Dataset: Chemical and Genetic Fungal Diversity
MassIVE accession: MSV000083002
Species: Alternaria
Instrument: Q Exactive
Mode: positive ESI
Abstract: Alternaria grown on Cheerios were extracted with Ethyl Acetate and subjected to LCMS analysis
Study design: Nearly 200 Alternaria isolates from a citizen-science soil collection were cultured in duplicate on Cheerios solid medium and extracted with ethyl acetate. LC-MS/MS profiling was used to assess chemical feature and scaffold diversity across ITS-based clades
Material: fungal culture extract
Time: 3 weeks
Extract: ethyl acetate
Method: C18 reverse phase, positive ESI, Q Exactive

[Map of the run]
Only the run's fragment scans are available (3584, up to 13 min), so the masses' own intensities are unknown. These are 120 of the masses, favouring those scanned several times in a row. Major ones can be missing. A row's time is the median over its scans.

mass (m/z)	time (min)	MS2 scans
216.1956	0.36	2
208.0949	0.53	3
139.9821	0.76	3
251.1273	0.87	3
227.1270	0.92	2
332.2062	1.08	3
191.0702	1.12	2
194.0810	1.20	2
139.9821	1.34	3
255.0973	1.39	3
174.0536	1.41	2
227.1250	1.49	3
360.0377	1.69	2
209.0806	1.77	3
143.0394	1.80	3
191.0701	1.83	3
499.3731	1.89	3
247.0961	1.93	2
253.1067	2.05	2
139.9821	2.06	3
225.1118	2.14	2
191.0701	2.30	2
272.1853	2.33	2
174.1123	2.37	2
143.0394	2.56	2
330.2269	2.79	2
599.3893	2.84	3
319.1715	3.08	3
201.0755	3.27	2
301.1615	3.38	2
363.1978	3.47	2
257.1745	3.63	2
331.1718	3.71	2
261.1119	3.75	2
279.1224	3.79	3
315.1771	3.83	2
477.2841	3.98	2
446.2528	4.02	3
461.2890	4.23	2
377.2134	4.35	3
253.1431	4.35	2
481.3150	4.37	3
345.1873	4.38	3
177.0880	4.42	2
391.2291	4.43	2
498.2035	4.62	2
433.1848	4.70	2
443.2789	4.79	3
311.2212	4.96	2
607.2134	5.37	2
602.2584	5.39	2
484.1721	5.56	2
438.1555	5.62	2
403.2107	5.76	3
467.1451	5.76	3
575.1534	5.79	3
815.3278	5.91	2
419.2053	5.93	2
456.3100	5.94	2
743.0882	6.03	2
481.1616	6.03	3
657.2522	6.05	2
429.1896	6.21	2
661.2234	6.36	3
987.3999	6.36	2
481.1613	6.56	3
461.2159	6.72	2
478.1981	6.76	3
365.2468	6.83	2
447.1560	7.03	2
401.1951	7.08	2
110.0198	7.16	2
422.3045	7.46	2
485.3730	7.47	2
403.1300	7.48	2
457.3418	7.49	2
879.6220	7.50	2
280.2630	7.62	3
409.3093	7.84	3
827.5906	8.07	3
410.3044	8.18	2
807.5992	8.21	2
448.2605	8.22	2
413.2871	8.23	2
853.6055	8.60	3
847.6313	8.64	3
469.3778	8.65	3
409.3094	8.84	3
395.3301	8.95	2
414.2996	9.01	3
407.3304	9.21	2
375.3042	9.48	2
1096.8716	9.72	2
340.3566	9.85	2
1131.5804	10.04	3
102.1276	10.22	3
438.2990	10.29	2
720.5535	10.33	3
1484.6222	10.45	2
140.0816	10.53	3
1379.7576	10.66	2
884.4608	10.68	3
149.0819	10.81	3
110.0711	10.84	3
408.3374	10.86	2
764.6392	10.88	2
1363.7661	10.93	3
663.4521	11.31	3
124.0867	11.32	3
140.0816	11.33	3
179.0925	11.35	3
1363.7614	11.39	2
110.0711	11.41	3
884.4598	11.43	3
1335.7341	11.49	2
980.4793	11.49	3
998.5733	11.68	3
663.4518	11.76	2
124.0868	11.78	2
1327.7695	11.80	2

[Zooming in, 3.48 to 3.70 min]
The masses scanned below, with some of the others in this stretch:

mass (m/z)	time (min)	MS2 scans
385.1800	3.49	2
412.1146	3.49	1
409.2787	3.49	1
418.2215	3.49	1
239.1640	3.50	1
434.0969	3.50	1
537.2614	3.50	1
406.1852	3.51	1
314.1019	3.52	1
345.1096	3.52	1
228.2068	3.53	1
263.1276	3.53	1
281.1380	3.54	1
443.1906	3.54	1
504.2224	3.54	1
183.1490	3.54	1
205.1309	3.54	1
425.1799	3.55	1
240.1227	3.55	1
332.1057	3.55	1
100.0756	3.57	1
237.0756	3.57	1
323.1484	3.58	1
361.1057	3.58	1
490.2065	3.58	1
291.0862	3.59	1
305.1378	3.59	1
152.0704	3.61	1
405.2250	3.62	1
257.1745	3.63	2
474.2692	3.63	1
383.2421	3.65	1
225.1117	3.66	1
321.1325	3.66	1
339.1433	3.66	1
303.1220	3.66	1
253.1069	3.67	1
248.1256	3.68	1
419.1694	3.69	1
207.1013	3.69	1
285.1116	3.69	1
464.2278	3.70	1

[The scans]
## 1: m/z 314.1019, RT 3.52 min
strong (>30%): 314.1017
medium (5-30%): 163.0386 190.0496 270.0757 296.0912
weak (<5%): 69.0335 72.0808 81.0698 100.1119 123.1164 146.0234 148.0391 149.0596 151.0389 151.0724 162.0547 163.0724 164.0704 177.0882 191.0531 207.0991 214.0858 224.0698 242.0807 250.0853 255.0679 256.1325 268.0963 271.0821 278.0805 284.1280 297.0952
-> C17H16NO5+; most likely C17H15NO5 as [M+H]+. No structure assigned.
Peak assignments:
69.0335 = C4H5O+
81.0698 = C6H9+
148.0391 = C8H6NO2+
149.0596 = C9H9O2+
162.0547 = C9H8NO2+
163.0386 = C9H7O3+
190.0496 = C10H8NO3+
214.0858 = C13H12NO2+
242.0807 = C14H12NO3+ loss of C3H4O2
268.0963 = C16H14NO3+ loss of CH2O2
270.0757 = C15H12NO4+ loss of C2H4O
296.0912 = C17H14NO4+ loss of H2O
314.1017 = C17H16NO5+ (precursor)

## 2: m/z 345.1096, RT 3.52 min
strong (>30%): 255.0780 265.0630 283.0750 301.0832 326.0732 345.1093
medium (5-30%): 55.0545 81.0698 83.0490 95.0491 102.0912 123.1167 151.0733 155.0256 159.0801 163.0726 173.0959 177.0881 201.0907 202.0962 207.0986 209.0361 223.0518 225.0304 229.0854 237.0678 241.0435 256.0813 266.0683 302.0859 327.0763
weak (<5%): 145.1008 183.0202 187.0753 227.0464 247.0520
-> Reads as metal adduct ion.

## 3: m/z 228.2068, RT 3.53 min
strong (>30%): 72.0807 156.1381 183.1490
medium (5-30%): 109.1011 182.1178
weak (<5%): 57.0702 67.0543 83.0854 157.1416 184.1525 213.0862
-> The ion is C12H26N3O+.
Peak assignments:
57.0702 = C4H9+
72.0807 = C4H10N+
109.1011 = C8H13+
156.1381 = C9H18NO+ loss of C3H8N2
183.1490 = C10H19N2O+ loss of C2H7N

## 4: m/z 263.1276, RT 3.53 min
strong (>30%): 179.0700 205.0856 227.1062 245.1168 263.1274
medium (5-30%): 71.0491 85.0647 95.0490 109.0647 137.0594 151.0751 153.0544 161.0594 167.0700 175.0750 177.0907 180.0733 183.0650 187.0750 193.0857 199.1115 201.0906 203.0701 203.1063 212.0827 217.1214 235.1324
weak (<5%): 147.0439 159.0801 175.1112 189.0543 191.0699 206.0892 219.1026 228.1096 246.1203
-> The ion is C15H19O4+.
Peak assignments:
71.0491 = C4H7O+
85.0647 = C5H9O+
95.0490 = C6H7O+
109.0647 = C7H9O+
137.0594 = C8H9O2+
147.0439 = C9H7O2+
151.0751 = C9H11O2+
153.0544 = C8H9O3+
161.0594 = C10H9O2+
167.0700 = C9H11O3+ loss of C6H8O
175.0750 = C11H11O2+ loss of C4H8O2
175.1112 = C12H15O+ loss of C3H4O3
177.0907 = C11H13O2+ loss of C4H6O2
179.0700 = C10H11O3+ loss of C5H8O
183.0650 = C9H11O4+ loss of C6H8
187.0750 = C12H11O2+ loss of C3H8O2
189.0543 = C11H9O3+ loss of C4H10O
193.0857 = C11H13O3+ loss of C4H6O
199.1115 = C14H15O+ loss of CH2O2 + H2O
201.0906 = C13H13O2+ loss of C2H6O2
203.0701 = C12H11O3+ loss of C3H8O
203.1063 = C13H15O2+ loss of C2H4O2
205.0856 = C12H13O3+ loss of C3H6O
212.0827 = C14H12O2+•
217.1214 = C14H17O2+ loss of CH2O2
227.1062 = C15H15O2+ loss of 2 H2O
235.1324 = C14H19O3+ loss of CO
245.1168 = C15H17O3+ loss of H2O
263.1274 = C15H19O4+ (precursor)

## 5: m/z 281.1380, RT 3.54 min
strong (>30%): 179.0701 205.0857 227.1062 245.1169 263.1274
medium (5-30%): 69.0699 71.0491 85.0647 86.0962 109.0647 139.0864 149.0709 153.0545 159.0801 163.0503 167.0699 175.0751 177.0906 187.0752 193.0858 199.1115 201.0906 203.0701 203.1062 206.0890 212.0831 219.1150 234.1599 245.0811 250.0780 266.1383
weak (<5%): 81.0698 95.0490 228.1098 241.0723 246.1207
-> C15H21O5+; most likely C15H20O5 as [M+H]+. No structure assigned.
Peak assignments:
69.0699 = C5H9+
71.0491 = C4H7O+
81.0698 = C6H9+
85.0647 = C5H9O+
95.0490 = C6H7O+
109.0647 = C7H9O+
153.0545 = C8H9O3+
159.0801 = C11H11O+
167.0699 = C9H11O3+
175.0751 = C11H11O2+
177.0906 = C11H13O2+
179.0701 = C10H11O3+
187.0752 = C12H11O2+
193.0858 = C11H13O3+ loss of C4H8O2
199.1115 = C14H15O+
201.0906 = C13H13O2+
203.0701 = C12H11O3+
203.1062 = C13H15O2+ loss of C2H6O3
205.0857 = C12H13O3+ loss of C3H8O2
227.1062 = C15H15O2+ loss of 3 H2O
245.1169 = C15H17O3+ loss of 2 H2O
263.1274 = C15H19O4+ loss of H2O

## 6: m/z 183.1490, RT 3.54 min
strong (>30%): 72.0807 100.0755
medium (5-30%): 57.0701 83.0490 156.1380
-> The ion is C10H19N2O+.
Peak assignments:
57.0701 = C4H9+
72.0807 = C4H10N+
83.0490 = C5H7O+
100.0755 = C5H10NO+ loss of C5H9N
156.1380 = C9H18NO+ loss of HCN

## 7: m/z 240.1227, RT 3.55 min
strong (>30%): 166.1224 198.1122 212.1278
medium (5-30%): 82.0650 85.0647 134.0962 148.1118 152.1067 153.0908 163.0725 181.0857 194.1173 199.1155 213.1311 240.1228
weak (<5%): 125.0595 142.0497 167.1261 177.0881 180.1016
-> The ion is C12H18NO4+.
Peak assignments:
82.0650 = C5H8N+
85.0647 = C5H9O+
134.0962 = C9H12N+
148.1118 = C10H14N+ loss of C2H4O4
152.1067 = C9H14NO+ loss of C3H4O3
153.0908 = C9H13O2+ loss of C3H5NO2
166.1224 = C10H16NO+ loss of C2H2O3
181.0857 = C10H13O3+ loss of C2H5NO
194.1173 = C11H16NO2+ loss of CH2O2
198.1122 = C10H16NO3+ loss of C2H2O
212.1278 = C11H18NO3+ loss of CO
240.1228 = C12H18NO4+ (precursor)

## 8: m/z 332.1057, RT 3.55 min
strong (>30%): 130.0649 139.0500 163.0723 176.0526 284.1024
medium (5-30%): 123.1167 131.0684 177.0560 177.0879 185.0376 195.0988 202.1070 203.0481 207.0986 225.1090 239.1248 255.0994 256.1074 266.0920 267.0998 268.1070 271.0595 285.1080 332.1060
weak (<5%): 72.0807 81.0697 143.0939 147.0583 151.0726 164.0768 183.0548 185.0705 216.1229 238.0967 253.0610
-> C16H18N3O3S+; most likely C16H17N3O3S as [M+H]+. No structure assigned.
Peak assignments:
130.0649 = C9H8N+
139.0500 = C6H7N2O2+
176.0526 = C10H10NS+
183.0548 = C11H7N2O+
185.0705 = C11H9N2O+
255.0994 = C14H13N3O2+•
256.1074 = C14H14N3O2+ loss of C2H4OS
266.0920 = C15H12N3O2+
267.0998 = C15H13N3O2+•
268.1070 = C15H14N3O2+ loss of CH4OS
284.1024 = C15H14N3O3+ loss of CH4S
332.1060 = C16H18N3O3S+ (precursor)
Possible structures for C16H17N3O3S [M+H]+ (probability):
CSC1(CO)C(=O)NC(=Cc2c[nH]c3ccccc23)C(=O)N1C, p=0.18
none of these, p=0.82

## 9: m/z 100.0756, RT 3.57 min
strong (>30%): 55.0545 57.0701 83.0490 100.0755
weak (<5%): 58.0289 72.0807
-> The ion is C5H10NO+.
Peak assignments:
55.0545 = C4H7+ loss of CH3NO
57.0701 = C4H9+ loss of HNCO
72.0807 = C4H10N+ loss of CO
83.0490 = C5H7O+ loss of NH3
100.0755 = C5H10NO+ (precursor)

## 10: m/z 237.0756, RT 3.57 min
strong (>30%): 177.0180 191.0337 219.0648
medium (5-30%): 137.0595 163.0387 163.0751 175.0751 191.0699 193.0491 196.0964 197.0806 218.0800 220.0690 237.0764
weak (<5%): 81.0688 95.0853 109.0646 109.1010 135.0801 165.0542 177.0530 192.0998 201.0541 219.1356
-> The ion is C12H13O5+. Class: Isocoumarins and derivatives.
Peak assignments:
81.0688 = C6H9+
137.0595 = C8H9O2+
163.0387 = C9H7O3+ loss of C3H6O2
163.0751 = C10H11O2+ loss of C2H2O3
165.0542 = C9H9O3+ loss of C3H4O2
175.0751 = C11H11O2+ loss of CH2O3
177.0180 = C9H5O4+ loss of C3H8O
191.0337 = C10H7O4+ loss of C2H6O
191.0699 = C11H11O3+ loss of CH2O2
193.0491 = C10H9O4+ loss of C2H4O
201.0541 = C12H9O3+ loss of 2 H2O
219.0648 = C12H11O4+ loss of H2O
237.0764 = C12H13O5+ (precursor)

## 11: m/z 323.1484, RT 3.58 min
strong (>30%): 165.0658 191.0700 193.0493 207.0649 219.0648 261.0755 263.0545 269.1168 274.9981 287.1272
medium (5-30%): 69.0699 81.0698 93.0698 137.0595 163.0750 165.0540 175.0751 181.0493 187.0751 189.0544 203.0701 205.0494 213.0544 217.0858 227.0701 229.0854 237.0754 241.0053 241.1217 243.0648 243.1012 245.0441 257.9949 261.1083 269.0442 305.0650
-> C17H23O6+; most likely C17H22O6 as [M+H]+. No structure assigned.
Peak assignments:
69.0699 = C5H9+
81.0698 = C6H9+
93.0698 = C7H9+
137.0595 = C8H9O2+
163.0750 = C10H11O2+
165.0540 = C9H9O3+
175.0751 = C11H11O2+
181.0493 = C9H9O4+
187.0751 = C12H11O2+
189.0544 = C11H9O3+
191.0700 = C11H11O3+
193.0493 = C10H9O4+
203.0701 = C12H11O3+
205.0494 = C11H9O4+
207.0649 = C11H11O4+
217.0858 = C13H13O3+
219.0648 = C12H11O4+
227.0701 = C14H11O3+
229.0854 = C14H13O3+
237.0754 = C12H13O5+ loss of C5H10O
241.1217 = C16H17O2+
243.0648 = C14H11O4+
243.1012 = C15H15O3+
261.0755 = C14H13O5+
269.1168 = C17H17O3+ loss of 3 H2O
287.1272 = C17H19O4+ loss of 2 H2O
Possible structures for C17H22O6 [M+H]+ (probability):
5'-hydroxy-asperentin-8-O-methylether, COc1cc(O)cc2c1C(=O)OC(CC1CCC(O)C(C)O1)C2, p=0.14
5-hydroxyl-6-O-methylasperentin, COc1cc(O)c2c(c1O)CC(CC1CCCC(C)O1)OC2=O, p=0.09
none of these, p=0.77

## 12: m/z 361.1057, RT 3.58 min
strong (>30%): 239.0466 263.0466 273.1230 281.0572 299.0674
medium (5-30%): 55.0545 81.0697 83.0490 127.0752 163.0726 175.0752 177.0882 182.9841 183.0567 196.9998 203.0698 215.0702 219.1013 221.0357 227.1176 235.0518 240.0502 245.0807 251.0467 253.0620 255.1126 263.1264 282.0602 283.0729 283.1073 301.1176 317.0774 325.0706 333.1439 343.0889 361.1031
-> Small ions: 127.0752 C7H11O2+, 83.0490 C5H7O+, 81.0697 C6H9+, 55.0545 C4H7+.

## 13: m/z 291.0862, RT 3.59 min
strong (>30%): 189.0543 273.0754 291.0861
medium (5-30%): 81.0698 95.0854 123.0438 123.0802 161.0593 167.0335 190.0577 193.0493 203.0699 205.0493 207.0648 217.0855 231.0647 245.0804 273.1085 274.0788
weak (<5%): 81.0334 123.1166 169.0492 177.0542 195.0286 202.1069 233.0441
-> C15H15O6+; most likely C15H14O6 as [M+H]+. No structure assigned.
Peak assignments:
81.0334 = C5H5O+
81.0698 = C6H9+
95.0854 = C7H11+
123.0438 = C7H7O2+
123.0802 = C8H11O+
161.0593 = C10H9O2+
167.0335 = C8H7O4+
169.0492 = C8H9O4+
177.0542 = C10H9O3+
189.0543 = C11H9O3+
193.0493 = C10H9O4+ loss of C5H6O2
195.0286 = C9H7O5+ loss of C6H8O
203.0699 = C12H11O3+ loss of C3H4O3
205.0493 = C11H9O4+ loss of C4H6O2
207.0648 = C11H11O4+ loss of C4H4O2
217.0855 = C13H13O3+ loss of C2H2O3
231.0647 = C13H11O4+ loss of C2H4O2
245.0804 = C14H13O4+ loss of CH2O2
273.0754 = C15H13O5+ loss of H2O
291.0861 = C15H15O6+ (precursor)

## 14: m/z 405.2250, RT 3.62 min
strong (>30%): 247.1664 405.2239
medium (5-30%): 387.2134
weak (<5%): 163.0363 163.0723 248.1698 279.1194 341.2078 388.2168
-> C21H34NaO6+; most likely C21H34O6 as [M+Na]+. No structure assigned. Class: Prenol lipids.
Peak assignments:
163.0363 = C7H8NaO3+
163.0723 = C8H12NaO2+
247.1664 = C14H24NaO2+
279.1194 = C13H20NaO5+
341.2078 = C20H30NaO3+ loss of CH2O2 + H2O
387.2134 = C21H32NaO5+ loss of H2O
405.2239 = C21H34NaO6+ (precursor)

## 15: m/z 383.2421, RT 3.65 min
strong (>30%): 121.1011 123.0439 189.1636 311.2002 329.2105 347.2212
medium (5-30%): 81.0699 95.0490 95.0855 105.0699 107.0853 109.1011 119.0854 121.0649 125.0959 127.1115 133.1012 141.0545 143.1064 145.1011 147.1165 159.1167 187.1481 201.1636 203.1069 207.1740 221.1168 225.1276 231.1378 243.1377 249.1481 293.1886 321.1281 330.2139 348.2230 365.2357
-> Elutes with scan 14, and together they fit one molecule, C21H34O6, as [M+Na]+ there and [M+H]+ here. The ion is then C21H35O6+.
Peak assignments:
81.0699 = C6H9+
95.0490 = C6H7O+
95.0855 = C7H11+
105.0699 = C8H9+
107.0853 = C8H11+
109.1011 = C8H13+
119.0854 = C9H11+
121.0649 = C8H9O+
121.1011 = C9H13+
123.0439 = C7H7O2+
125.0959 = C8H13O+
127.1115 = C8H15O+
133.1012 = C10H13+
141.0545 = C7H9O3+
143.1064 = C8H15O2+
145.1011 = C11H13+
147.1165 = C11H15+
159.1167 = C12H15+
187.1481 = C14H19+
189.1636 = C14H21+
201.1636 = C15H21+
203.1069 = C13H15O2+
207.1740 = C14H23O+
221.1168 = C13H17O3+
249.1481 = C15H21O3+
293.1886 = C21H25O+
311.2002 = C21H27O2+
329.2105 = C21H29O3+ loss of 3 H2O
347.2212 = C21H31O4+ loss of 2 H2O

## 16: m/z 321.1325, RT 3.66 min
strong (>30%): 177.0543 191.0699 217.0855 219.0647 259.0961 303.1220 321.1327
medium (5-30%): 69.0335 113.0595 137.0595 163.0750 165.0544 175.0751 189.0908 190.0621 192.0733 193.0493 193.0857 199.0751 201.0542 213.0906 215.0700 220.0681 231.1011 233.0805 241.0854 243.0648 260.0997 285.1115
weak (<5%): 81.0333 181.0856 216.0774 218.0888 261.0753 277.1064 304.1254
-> The ion is C17H21O6+.
Peak assignments:
69.0335 = C4H5O+
81.0333 = C5H5O+
113.0595 = C6H9O2+
137.0595 = C8H9O2+
163.0750 = C10H11O2+
165.0544 = C9H9O3+
175.0751 = C11H11O2+
177.0543 = C10H9O3+
181.0856 = C10H13O3+
189.0908 = C12H13O2+
191.0699 = C11H11O3+
193.0493 = C10H9O4+
193.0857 = C11H13O3+
199.0751 = C13H11O2+
201.0542 = C12H9O3+
213.0906 = C14H13O2+
215.0700 = C13H11O3+
217.0855 = C13H13O3+
219.0647 = C12H11O4+
231.1011 = C14H15O3+ loss of C3H6O3
233.0805 = C13H13O4+ loss of C4H8O2
241.0854 = C15H13O3+
243.0648 = C14H11O4+
259.0961 = C15H15O4+ loss of C2H6O2
277.1064 = C15H17O5+ loss of C2H4O
285.1115 = C17H17O4+ loss of 2 H2O
303.1220 = C17H19O5+ loss of H2O
321.1327 = C17H21O6+ (precursor)

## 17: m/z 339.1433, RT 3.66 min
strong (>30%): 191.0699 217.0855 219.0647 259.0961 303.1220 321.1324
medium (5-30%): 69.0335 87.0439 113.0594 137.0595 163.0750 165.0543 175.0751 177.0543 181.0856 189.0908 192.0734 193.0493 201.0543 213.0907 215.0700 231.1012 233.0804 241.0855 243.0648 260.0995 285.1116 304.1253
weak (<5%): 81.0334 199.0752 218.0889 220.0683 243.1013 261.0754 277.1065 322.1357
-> C17H23O7+; most likely C17H22O7 as [M+H]+. No structure assigned.
Peak assignments:
69.0335 = C4H5O+
87.0439 = C4H7O2+
113.0594 = C6H9O2+
137.0595 = C8H9O2+
163.0750 = C10H11O2+
165.0543 = C9H9O3+
175.0751 = C11H11O2+
177.0543 = C10H9O3+
181.0856 = C10H13O3+
189.0908 = C12H13O2+
191.0699 = C11H11O3+
193.0493 = C10H9O4+
213.0907 = C14H13O2+
217.0855 = C13H13O3+
219.0647 = C12H11O4+
231.1012 = C14H15O3+
233.0804 = C13H13O4+
241.0855 = C15H13O3+
243.0648 = C14H11O4+
259.0961 = C15H15O4+
277.1065 = C15H17O5+ loss of C2H6O2
285.1116 = C17H17O4+ loss of 3 H2O
303.1220 = C17H19O5+ loss of 2 H2O
321.1324 = C17H21O6+ loss of H2O

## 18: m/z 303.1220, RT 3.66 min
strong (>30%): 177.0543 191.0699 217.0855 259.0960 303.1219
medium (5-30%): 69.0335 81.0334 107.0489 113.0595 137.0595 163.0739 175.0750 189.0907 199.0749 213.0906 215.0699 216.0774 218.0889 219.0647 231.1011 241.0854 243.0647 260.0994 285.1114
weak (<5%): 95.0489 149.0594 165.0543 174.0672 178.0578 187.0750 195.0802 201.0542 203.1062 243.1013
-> Appears at about the same time as scan 17, and the two masses fit one molecule, C17H22O7, as [M+H]+ there and [M+H-2H2O]+ here. So this ion is probably C17H19O5+.
Peak assignments:
69.0335 = C4H5O+
81.0334 = C5H5O+
107.0489 = C7H7O+
113.0595 = C6H9O2+
137.0595 = C8H9O2+
149.0594 = C9H9O2+
175.0750 = C11H11O2+
177.0543 = C10H9O3+
189.0907 = C12H13O2+
191.0699 = C11H11O3+
199.0749 = C13H11O2+
213.0906 = C14H13O2+ loss of C3H6O3
215.0699 = C13H11O3+ loss of C4H8O2
217.0855 = C13H13O3+ loss of C4H6O2
219.0647 = C12H11O4+ loss of C5H8O
231.1011 = C14H15O3+ loss of C3H4O2
241.0854 = C15H13O3+ loss of C2H6O2
243.0647 = C14H11O4+ loss of C3H8O
243.1013 = C15H15O3+ loss of C2H4O2
259.0960 = C15H15O4+ loss of C2H4O
285.1114 = C17H17O4+ loss of H2O
303.1219 = C17H19O5+ (precursor)

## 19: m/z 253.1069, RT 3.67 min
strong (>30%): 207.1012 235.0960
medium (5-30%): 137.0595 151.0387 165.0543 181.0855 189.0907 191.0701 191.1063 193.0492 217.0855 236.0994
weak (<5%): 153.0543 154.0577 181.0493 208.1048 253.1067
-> C13H17O5+; most likely C13H16O5 as [M+H]+. No structure assigned.
Peak assignments:
137.0595 = C8H9O2+
151.0387 = C8H7O3+
165.0543 = C9H9O3+ loss of C4H8O2
181.0493 = C9H9O4+ loss of C4H8O
181.0855 = C10H13O3+ loss of C3H4O2
189.0907 = C12H13O2+ loss of CH2O2 + H2O
191.0701 = C11H11O3+ loss of C2H6O2
191.1063 = C12H15O2+ loss of CH2O3
193.0492 = C10H9O4+ loss of C3H8O
207.1012 = C12H15O3+ loss of CH2O2
217.0855 = C13H13O3+ loss of 2 H2O
235.0960 = C13H15O4+ loss of H2O
253.1067 = C13H17O5+ (precursor)

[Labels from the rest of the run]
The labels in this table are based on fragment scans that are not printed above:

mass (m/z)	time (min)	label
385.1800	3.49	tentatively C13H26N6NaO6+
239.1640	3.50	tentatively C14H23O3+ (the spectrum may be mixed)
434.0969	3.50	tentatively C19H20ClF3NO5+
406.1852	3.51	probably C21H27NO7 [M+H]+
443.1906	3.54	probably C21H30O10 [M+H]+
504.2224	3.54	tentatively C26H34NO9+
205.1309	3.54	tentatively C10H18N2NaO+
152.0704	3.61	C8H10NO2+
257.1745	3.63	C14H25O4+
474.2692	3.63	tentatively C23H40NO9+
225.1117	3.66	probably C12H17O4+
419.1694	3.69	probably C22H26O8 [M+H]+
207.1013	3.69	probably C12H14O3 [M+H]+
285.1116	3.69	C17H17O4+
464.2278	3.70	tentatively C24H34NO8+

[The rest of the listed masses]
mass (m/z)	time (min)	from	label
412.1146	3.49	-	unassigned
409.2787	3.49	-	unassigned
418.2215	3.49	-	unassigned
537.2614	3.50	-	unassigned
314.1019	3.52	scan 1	probably C17H15NO5 [M+H]+
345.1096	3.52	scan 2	probably a metal adduct ion
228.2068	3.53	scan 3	C12H26N3O+
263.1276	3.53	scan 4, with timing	probably [M+H-H2O]+ of the molecule that gives 281.1380 (C15H20O5)
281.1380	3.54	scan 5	probably C15H20O5 [M+H]+
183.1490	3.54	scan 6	C10H19N2O+
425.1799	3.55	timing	probably [M+H-H2O]+ of the molecule that gives 443.1906 (C21H30O10)
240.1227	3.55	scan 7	C12H18NO4+
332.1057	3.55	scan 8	probably C16H17N3O3S [M+H]+
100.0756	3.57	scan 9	C5H10NO+
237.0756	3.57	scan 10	C12H13O5+
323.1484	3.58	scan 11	probably C17H22O6 [M+H]+
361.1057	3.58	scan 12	unassigned
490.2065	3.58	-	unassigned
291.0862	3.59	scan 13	probably C15H14O6 [M+H]+
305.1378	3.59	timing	probably [M+H-H2O]+ of the molecule that gives 323.1484 (C17H22O6)
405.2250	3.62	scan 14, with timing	probably [M+Na]+ of the molecule that gives 383.2421 (C21H34O6)
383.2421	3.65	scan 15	probably C21H34O6 [M+H]+
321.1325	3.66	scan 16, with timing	probably [M+H-H2O]+ of the molecule that gives 339.1433 (C17H22O7)
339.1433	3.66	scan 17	probably C17H22O7 [M+H]+
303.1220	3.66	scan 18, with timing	probably [M+H-2H2O]+ of the molecule that gives 339.1433 (C17H22O7)
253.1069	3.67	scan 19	probably C13H16O5 [M+H]+
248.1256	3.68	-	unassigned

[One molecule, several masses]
- At 3.54 min, 2 masses probably come from one molecule, C15H20O5: 281.1380 [M+H]+ and 263.1276 [M+H-H2O]+.
- At 3.54 min, 2 masses probably come from one molecule, C21H30O10: 443.1906 [M+H]+ and 425.1799 [M+H-H2O]+.
- At 3.58 min, 2 masses probably come from one molecule, C17H22O6: 323.1484 [M+H]+ and 305.1378 [M+H-H2O]+.
- At 3.65 min, 2 masses probably come from one molecule, C21H34O6: 383.2421 [M+H]+ and 405.2250 [M+Na]+.
- At 3.66 min, 3 masses probably come from one molecule, C17H22O7: 339.1433 [M+H]+, 321.1325 [M+H-H2O]+ and 303.1220 [M+H-2H2O]+.